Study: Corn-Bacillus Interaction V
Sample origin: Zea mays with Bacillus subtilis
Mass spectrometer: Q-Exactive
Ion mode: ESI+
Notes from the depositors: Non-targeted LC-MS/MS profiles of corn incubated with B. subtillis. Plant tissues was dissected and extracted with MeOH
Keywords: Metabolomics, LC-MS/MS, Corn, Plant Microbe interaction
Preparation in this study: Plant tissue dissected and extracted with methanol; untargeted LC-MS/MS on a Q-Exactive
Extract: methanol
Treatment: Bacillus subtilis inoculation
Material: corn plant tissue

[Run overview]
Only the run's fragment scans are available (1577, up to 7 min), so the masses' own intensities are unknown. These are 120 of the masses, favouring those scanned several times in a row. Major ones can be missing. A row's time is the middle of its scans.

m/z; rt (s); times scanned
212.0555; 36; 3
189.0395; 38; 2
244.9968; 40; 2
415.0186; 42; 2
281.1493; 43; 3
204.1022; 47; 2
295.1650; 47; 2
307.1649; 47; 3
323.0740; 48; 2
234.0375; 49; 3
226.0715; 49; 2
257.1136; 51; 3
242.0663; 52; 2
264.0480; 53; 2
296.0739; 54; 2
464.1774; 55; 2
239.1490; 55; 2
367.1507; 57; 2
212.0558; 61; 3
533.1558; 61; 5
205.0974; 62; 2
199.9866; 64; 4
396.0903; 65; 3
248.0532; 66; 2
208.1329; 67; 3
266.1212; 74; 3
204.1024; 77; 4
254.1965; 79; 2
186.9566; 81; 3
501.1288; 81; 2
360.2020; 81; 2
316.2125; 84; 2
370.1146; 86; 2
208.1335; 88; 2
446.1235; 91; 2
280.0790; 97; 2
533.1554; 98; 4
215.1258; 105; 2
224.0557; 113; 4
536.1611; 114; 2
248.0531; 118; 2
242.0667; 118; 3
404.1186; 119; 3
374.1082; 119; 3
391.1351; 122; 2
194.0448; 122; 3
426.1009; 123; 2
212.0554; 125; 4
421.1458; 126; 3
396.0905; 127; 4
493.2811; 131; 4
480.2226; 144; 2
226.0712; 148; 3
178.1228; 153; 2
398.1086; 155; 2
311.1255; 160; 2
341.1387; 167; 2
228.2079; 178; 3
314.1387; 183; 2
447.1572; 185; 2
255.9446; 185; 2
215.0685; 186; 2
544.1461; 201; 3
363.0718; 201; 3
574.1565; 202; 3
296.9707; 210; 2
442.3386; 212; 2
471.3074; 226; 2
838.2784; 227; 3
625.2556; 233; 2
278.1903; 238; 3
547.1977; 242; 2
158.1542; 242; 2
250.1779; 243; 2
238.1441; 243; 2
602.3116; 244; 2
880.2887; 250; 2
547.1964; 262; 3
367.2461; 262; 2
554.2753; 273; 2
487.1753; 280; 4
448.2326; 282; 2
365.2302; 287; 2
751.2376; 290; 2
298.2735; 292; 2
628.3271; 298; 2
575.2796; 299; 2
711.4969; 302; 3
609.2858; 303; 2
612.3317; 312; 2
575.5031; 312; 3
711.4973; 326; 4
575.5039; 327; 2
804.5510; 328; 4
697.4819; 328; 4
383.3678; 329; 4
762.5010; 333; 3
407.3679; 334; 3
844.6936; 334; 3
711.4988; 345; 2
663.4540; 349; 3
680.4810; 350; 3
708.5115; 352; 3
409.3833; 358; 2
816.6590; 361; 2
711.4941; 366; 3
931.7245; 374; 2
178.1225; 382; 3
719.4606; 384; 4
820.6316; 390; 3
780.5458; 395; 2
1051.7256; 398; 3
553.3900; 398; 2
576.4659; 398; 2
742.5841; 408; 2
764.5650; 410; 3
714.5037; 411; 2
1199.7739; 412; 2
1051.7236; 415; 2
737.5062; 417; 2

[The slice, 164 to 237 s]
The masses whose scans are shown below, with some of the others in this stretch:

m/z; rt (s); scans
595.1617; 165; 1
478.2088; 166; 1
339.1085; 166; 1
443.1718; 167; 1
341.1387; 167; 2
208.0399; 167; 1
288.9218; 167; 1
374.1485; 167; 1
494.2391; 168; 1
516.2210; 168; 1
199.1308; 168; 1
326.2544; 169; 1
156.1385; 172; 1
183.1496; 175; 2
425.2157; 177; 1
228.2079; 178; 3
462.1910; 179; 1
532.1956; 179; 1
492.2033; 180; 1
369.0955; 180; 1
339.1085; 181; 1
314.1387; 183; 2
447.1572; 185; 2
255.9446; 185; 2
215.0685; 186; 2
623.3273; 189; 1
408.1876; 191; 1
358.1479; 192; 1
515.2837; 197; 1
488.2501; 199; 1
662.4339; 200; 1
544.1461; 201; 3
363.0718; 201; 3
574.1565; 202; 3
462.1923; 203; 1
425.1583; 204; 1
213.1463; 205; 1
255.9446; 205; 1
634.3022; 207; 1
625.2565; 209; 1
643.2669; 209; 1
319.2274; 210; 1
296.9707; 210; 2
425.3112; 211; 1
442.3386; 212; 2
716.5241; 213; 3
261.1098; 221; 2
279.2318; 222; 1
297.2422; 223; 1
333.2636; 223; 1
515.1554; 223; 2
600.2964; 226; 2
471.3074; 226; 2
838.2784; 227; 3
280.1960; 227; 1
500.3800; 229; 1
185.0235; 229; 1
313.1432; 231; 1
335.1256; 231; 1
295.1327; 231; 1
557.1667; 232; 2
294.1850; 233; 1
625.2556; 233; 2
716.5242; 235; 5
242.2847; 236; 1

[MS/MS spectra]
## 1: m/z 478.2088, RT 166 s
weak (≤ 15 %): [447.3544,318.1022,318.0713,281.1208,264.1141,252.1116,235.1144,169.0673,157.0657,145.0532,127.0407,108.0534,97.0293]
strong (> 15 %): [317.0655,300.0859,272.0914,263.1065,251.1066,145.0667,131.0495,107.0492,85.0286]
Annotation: Small ions: 107.0492 C7H7O+, 85.0286 C4H5O2+. Formula: undetermined. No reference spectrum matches.

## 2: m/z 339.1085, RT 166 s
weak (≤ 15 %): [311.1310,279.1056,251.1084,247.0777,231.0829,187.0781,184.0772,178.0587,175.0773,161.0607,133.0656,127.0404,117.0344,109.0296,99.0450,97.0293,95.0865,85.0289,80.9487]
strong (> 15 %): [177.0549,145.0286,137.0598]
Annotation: Neutral losses: C6H10O5 to 177.0549. The ion is C16H19O8+. This scan alone may not settle the call.

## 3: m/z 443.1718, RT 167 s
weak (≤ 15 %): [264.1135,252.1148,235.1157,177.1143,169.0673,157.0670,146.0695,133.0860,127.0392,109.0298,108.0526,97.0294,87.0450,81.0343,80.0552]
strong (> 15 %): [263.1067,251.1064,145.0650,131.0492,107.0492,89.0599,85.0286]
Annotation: Assigned product ions: 145.0650 C10H9O+, 107.0492 C7H7O+, 85.0286 C4H5O2+. The ion is C24H27O8+.
Ranked candidates for C24H28O9 [M+H-H2O]+:
- 0.13 OCC=Cc1ccc2c(c1)C(CO)C(c1ccc(OC3OC(CO)C(O)C(O)C3O)cc1)O2 (in silico)
- 0.87 other

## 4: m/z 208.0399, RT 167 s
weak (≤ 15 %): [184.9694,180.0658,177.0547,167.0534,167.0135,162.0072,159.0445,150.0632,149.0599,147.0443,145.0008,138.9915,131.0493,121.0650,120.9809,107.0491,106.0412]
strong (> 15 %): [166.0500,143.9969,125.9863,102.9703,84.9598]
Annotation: Reads as calcium adduct ion (CaC7H10N3O2+). This scan alone may not settle the call.

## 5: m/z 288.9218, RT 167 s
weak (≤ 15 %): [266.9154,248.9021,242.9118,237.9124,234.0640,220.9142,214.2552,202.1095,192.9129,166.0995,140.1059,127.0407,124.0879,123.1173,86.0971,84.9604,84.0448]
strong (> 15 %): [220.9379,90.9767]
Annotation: Likely inorganic or metal-containing ion.

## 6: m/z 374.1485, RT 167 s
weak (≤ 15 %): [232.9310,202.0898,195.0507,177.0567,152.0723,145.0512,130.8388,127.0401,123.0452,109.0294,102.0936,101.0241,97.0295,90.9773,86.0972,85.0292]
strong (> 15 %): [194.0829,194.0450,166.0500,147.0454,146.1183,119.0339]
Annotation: Small ions: 146.1183 C7H16NO2+, 101.0241 C4H5O3+, 86.0972 C5H12N+, 85.0292 C4H5O2+. Formula: undetermined. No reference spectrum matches.

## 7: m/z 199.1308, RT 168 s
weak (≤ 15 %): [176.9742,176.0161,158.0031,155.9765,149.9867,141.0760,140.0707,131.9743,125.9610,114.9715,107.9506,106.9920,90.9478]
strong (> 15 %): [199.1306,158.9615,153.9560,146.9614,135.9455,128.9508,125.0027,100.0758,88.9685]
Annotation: Small ions: 140.0707 C7H10NO2+. Formula: undetermined. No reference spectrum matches.

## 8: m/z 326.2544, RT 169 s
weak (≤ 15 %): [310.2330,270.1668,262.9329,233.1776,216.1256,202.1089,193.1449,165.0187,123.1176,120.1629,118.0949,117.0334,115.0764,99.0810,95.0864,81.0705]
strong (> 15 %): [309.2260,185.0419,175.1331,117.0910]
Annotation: Fragments: 309.2260 C15H33O6+, 175.1331 C9H19O3+, 123.1176 C9H15+, 117.0910 C6H13O2+. [M+NH4]+ of C15H32O6; a weak lead is PPG (5), CC(O)COC(C)COC(C)COC(C)COC(C)CO or something close to it.
Ranked candidates for C15H32O6 [M+NH4]+:
- 0.32 PPG (5), CC(O)COC(C)COC(C)COC(C)COC(C)CO
- 0.22 OCCCOCCCOCCCOCCCOCCCO
- 0.06 CC(O)COCC(C)OCC(C)OCC(C)OCC(C)O (in silico)
- 0.04 CC(O)COC(C)COCC(C)OCC(C)OCC(C)O
- 0.03 CC(O)COCC(C)OC(C)COCC(C)OC(C)CO
- 0.33 other

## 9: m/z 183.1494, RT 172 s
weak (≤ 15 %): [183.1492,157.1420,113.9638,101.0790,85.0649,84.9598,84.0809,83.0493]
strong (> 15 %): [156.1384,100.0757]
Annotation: Assigned product ions: 156.1384 C9H18NO+, 100.0757 C5H10NO+, 83.0493 C5H7O+. Ion C10H19N2O+, likely [M+H]+ of C10H18N2O; structure open.

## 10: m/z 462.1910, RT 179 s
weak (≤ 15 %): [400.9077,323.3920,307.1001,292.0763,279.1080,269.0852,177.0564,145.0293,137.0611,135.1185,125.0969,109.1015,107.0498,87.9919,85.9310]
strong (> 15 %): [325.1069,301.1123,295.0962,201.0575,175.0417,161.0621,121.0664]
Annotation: Ion formula probably C27H28NO6+. This scan alone may not settle the call.

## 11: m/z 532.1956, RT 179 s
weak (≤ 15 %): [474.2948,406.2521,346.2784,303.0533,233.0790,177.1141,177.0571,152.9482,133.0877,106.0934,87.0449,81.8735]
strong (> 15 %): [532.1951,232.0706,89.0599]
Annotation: Ion formula probably C28H31NNaO8+. Another ion of the same compound would help confirm this.

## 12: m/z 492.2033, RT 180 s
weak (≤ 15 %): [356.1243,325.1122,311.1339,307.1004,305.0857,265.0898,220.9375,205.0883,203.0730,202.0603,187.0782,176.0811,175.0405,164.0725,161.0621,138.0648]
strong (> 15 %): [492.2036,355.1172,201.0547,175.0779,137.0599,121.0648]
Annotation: Fragments: 201.0547 C12H9O3+, 137.0599 C8H9O2+, 121.0648 C8H9O+. Ion formula probably C28H30NO7+.

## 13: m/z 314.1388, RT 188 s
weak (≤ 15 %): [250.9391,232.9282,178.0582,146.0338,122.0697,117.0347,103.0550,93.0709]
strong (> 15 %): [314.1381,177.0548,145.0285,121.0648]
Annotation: Neutral formula C18H19NO4 ([M+H]+); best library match feruloyltyramine, SMILES COc1cc(C=CC(O)=NCCc2ccc(O)cc2)ccc1O. Stereochemistry is not determined.

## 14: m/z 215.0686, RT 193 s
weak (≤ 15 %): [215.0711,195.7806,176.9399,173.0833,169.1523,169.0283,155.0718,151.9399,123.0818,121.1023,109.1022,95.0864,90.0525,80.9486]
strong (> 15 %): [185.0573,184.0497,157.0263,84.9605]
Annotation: The ion is C11H12NaO3+. Another ion of the same compound would help confirm this.

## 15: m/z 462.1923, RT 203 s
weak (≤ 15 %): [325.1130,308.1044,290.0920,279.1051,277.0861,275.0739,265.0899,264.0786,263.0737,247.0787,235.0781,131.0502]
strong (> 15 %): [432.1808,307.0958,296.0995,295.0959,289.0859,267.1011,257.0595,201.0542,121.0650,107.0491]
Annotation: Ion C27H28NO6+, likely [M+H]+ of C27H27NO6; structure open.
Ranked candidates for C27H27NO6 [M+H]+:
- 0.15 COc1cc(C=CC(=O)NCCc2ccc(O)cc2)cc2c1OC(c1ccc(O)cc1)C2CO (in silico)
- 0.85 other

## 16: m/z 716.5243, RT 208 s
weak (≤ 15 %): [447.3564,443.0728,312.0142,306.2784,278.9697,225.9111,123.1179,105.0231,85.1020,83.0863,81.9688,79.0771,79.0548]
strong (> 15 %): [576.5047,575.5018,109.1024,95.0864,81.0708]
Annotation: Assigned product ions: 575.5018 C37H67O4+, 306.2784 C20H36NO+, 95.0864 C7H11+, 85.1020 C6H13+, 83.0863 C6H11+, 81.0708 C6H9+. Level 3: PE 34:2 | C39H74NO8P | [M+H]+.

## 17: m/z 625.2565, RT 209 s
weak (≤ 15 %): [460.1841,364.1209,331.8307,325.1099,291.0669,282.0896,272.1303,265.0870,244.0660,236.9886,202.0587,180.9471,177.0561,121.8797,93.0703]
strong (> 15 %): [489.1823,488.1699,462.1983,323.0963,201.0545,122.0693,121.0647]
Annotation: Ion C36H37N2O8+, likely [M+H]+ of C36H36N2O8; structure open.
Ranked candidates for C36H36N2O8 [M+H]+:
- 0.10 Cannabisin D, COc1cc(C2c3cc(O)c(OC)cc3C=C(C(=O)NCCc3ccc(O)cc3)C2C(=O)NCCc2ccc(O)cc2)ccc1O
- 0.09 Grossamide or its isomer, COc1cc(C2Oc3c(OC)cc(C=CC(=O)NCCc4ccc(O)cc4)cc3C2C(=O)NCCc2ccc(O)cc2)ccc1O
- 0.05 Heliotropamide, COc1cc(C=C2C(=O)N(CCc3ccc(O)cc3)C(c3ccc(O)c(OC)c3)C2C(=O)NCCc2ccc(O)cc2)ccc1O
- 0.05 COc1cc(C=C(C(=O)NCCc2ccc(O)cc2)C(=Cc2ccc(O)c(OC)c2)C(=O)NCCc2ccc(O)cc2)ccc1O
- 0.05 COc1cc(C2c3cc(O)c(OC)cc3C(=CC(=O)NCCc3ccc(O)cc3)C2C(=O)NCCc2ccc(O)cc2)ccc1O
- 0.66 other

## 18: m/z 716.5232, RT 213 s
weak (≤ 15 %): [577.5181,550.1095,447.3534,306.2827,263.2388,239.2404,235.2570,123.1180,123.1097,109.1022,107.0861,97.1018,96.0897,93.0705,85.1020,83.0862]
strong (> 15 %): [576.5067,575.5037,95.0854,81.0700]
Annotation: Fragment formulas: 575.5037 C37H67O4+, 109.1022 C8H13+, 95.0854 C7H11+, 81.0700 C6H9+. phosphatidylethanolamine; PE 34:2; C39H74NO8P; [M+H]+.

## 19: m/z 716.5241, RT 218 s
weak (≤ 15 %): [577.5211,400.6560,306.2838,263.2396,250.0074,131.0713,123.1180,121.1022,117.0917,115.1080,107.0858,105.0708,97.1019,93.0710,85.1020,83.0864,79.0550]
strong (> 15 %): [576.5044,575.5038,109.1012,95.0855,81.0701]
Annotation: Fragments are those of a phosphatidylethanolamine. Mass fits PE 34:2, C39H74NO8P, as [M+H]+.

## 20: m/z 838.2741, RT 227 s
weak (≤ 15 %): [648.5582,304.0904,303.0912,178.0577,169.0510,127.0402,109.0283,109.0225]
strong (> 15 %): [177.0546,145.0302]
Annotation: Smiglaside C (Not validated), COc1cc(C=CC(=O)OCC2OC(CO)(OC3OC(COC(C)=O)C(OC(C)=O)C(O)C3OC(C)=O)C(OC(=O)C=Cc3ccc(O)c(OC)c3)C2O)ccc1O or a close isomer (C38H44O20, [M+NH4]+).
Ranked candidates for C38H44O20 [M+NH4]+:
- 0.35 Smiglaside C (Not validated), COc1cc(C=CC(=O)OCC2OC(CO)(OC3OC(COC(C)=O)C(OC(C)=O)C(O)C3OC(C)=O)C(OC(=O)C=Cc3ccc(O)c(OC)c3)C2O)ccc1O
- 0.03 COc1cc(C=CC(=O)OCC2OC(COC(C)=O)(OC3OC(COC(C)=O)C(O)C(O)C3O)C(OC(=O)C=Cc3ccc(O)c(OC)c3)C2OC(C)=O)ccc1O
- 0.62 other

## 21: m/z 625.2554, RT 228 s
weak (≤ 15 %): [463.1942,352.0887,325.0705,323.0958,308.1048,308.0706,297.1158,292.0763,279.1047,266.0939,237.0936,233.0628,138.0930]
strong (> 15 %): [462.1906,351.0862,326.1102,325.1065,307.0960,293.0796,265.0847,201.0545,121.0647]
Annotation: Fragment formulas: 325.1065 C19H17O5+, 307.0960 C19H15O4+. Grossamide or its isomer, COc1cc(C2Oc3c(OC)cc(C=CC(=O)NCCc4ccc(O)cc4)cc3C2C(=O)NCCc2ccc(O)cc2)ccc1O or a close isomer (C36H36N2O8, [M+H]+).
Ranked candidates for C36H36N2O8 [M+H]+:
- 0.49 Grossamide or its isomer, COc1cc(C2Oc3c(OC)cc(C=CC(=O)NCCc4ccc(O)cc4)cc3C2C(=O)NCCc2ccc(O)cc2)ccc1O
- 0.03 COc1cc(C=C(Oc2ccc(C=CC(=O)NCCc3ccc(O)cc3)cc2OC)C(=O)NCCc2ccc(O)cc2)ccc1O
- 0.48 other

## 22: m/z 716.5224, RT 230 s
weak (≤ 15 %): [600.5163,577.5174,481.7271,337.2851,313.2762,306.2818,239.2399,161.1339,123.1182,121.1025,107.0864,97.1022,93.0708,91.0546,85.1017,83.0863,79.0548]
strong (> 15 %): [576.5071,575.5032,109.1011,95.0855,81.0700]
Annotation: PE 34:2, C39H74NO8P, [M+H]+; phosphatidylethanolamine by its class-specific fragments.

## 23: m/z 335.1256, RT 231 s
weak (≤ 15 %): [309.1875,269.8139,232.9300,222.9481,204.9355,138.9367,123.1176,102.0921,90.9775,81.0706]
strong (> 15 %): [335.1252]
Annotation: The ion is C19H20NaO4+. Another ion of the same compound would help confirm this.

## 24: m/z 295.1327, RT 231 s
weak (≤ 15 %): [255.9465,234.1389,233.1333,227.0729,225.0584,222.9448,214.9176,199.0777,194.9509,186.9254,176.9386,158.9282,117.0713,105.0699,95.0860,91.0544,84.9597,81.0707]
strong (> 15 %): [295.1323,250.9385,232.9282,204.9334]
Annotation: Ion formula probably C19H19O3+. Another ion of the same compound would help confirm this. Much of the strong signal is not assigned to this ion.

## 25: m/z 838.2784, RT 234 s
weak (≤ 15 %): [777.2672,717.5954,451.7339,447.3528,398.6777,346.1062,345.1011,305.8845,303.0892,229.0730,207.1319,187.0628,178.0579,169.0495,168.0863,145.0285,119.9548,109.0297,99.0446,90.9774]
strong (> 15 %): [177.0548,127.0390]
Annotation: Fragments: 177.0548 C10H9O3+, 127.0390 C6H7O3+. Smiglaside C (Not validated), COc1cc(C=CC(=O)OCC2OC(CO)(OC3OC(COC(C)=O)C(OC(C)=O)C(O)C3OC(C)=O)C(OC(=O)C=Cc3ccc(O)c(OC)c3)C2O)ccc1O or a close isomer (C38H44O20, [M+NH4]+).
Ranked candidates for C38H44O20 [M+NH4]+:
- 0.34 Smiglaside C (Not validated), COc1cc(C=CC(=O)OCC2OC(CO)(OC3OC(COC(C)=O)C(OC(C)=O)C(O)C3OC(C)=O)C(OC(=O)C=Cc3ccc(O)c(OC)c3)C2O)ccc1O
- 0.03 COc1cc(C=CC(=O)OCC2OC(COC(C)=O)(OC3OC(COC(C)=O)C(O)C(O)C3O)C(OC(=O)C=Cc3ccc(O)c(OC)c3)C2OC(C)=O)ccc1O
- 0.63 other

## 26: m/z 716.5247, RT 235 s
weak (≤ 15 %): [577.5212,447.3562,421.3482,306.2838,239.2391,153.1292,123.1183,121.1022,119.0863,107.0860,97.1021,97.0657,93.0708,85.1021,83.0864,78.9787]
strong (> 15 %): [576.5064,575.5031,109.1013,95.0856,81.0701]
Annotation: Fragments: 575.5031 C37H67O4+, 95.0856 C7H11+. Lipid: PE 34:2 (C39H74NO8P, [M+H]+).

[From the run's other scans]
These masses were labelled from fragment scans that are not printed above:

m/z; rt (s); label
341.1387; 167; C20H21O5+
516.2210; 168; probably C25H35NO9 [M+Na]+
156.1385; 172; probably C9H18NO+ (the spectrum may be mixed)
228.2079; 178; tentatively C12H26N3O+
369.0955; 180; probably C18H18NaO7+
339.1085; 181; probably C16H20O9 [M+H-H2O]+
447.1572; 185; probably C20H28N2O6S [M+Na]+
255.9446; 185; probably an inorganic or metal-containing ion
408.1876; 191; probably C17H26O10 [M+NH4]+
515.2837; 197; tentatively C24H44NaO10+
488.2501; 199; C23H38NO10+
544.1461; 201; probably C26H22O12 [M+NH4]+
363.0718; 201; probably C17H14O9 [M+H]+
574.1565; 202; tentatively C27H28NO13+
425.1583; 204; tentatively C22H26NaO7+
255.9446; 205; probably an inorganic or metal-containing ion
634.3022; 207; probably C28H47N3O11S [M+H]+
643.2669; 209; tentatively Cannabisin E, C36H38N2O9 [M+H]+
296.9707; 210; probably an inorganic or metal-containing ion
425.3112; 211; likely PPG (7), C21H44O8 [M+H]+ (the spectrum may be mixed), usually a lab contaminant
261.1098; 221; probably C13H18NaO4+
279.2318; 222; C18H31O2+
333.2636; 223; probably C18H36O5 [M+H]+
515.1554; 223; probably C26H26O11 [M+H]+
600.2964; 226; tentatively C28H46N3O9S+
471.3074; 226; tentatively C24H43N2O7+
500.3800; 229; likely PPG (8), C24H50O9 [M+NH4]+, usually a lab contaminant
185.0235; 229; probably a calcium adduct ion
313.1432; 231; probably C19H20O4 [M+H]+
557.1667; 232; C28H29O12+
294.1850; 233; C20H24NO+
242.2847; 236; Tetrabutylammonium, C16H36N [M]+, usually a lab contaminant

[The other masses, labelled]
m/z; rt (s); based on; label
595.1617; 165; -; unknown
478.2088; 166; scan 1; unknown
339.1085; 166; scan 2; probably C16H19O8+
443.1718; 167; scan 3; C24H27O8+
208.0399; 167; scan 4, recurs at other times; probably a calcium adduct ion (perhaps background, or a peak's tail)
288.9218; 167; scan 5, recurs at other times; probably an inorganic or metal-containing ion (perhaps background, or a peak's tail)
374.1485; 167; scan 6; unknown
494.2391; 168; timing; probably [M+H]+ of the molecule that gives 516.2210 (C25H35NO9)
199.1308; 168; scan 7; unknown
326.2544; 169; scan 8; tentatively PPG (5) or an isomer, C15H32O6 [M+NH4]+, usually a lab contaminant
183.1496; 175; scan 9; probably C10H18N2O [M+H]+
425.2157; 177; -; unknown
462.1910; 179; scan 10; tentatively C27H28NO6+
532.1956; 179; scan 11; tentatively C28H31NNaO8+
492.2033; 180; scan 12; tentatively C28H30NO7+
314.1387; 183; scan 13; putatively feruloyltyramine, C18H19NO4 [M+H]+
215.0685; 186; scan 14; probably C11H12NaO3+
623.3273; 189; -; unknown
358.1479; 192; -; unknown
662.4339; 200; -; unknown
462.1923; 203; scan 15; probably C27H27NO6 [M+H]+
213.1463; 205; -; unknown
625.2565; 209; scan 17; probably C36H36N2O8 [M+H]+
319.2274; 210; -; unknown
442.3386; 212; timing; probably [M+NH4]+ of the molecule that gives 425.3112 (likely PPG (7)), usually a lab contaminant
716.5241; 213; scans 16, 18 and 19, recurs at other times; PE 34:2, C39H74NO8P [M+H]+ (perhaps background, or a peak's tail)
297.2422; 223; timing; probably [M+H-2H2O]+ of the molecule that gives 333.2636 (C18H36O5)
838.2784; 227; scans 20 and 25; Smiglaside C (Not validated) or an isomer, C38H44O20 [M+NH4]+
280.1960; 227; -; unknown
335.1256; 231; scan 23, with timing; probably [M+Na]+ of the molecule that gives 313.1432 (C19H20O4)
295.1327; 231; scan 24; tentatively C19H19O3+ (the spectrum may be mixed)
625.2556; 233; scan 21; Grossamide or its isomer, C36H36N2O8 [M+H]+
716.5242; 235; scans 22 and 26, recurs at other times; PE 34:2, C39H74NO8P [M+H]+ (perhaps background, or a peak's tail)

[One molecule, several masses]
- At 168 s, 2 masses probably come from one molecule, C25H35NO9: 516.2210 [M+Na]+ and 494.2391 [M+H]+.
- At 211 s, 2 masses probably come from one molecule, likely PPG (7) (C21H44O8), usually a lab contaminant: 425.3112 [M+H]+ and 442.3386 [M+NH4]+.
- At 223 s, 2 masses probably come from one molecule, C18H36O5: 333.2636 [M+H]+ and 297.2422 [M+H-2H2O]+.
- At 231 s, 2 masses probably come from one molecule, C19H20O4: 313.1432 [M+H]+ and 335.1256 [M+Na]+.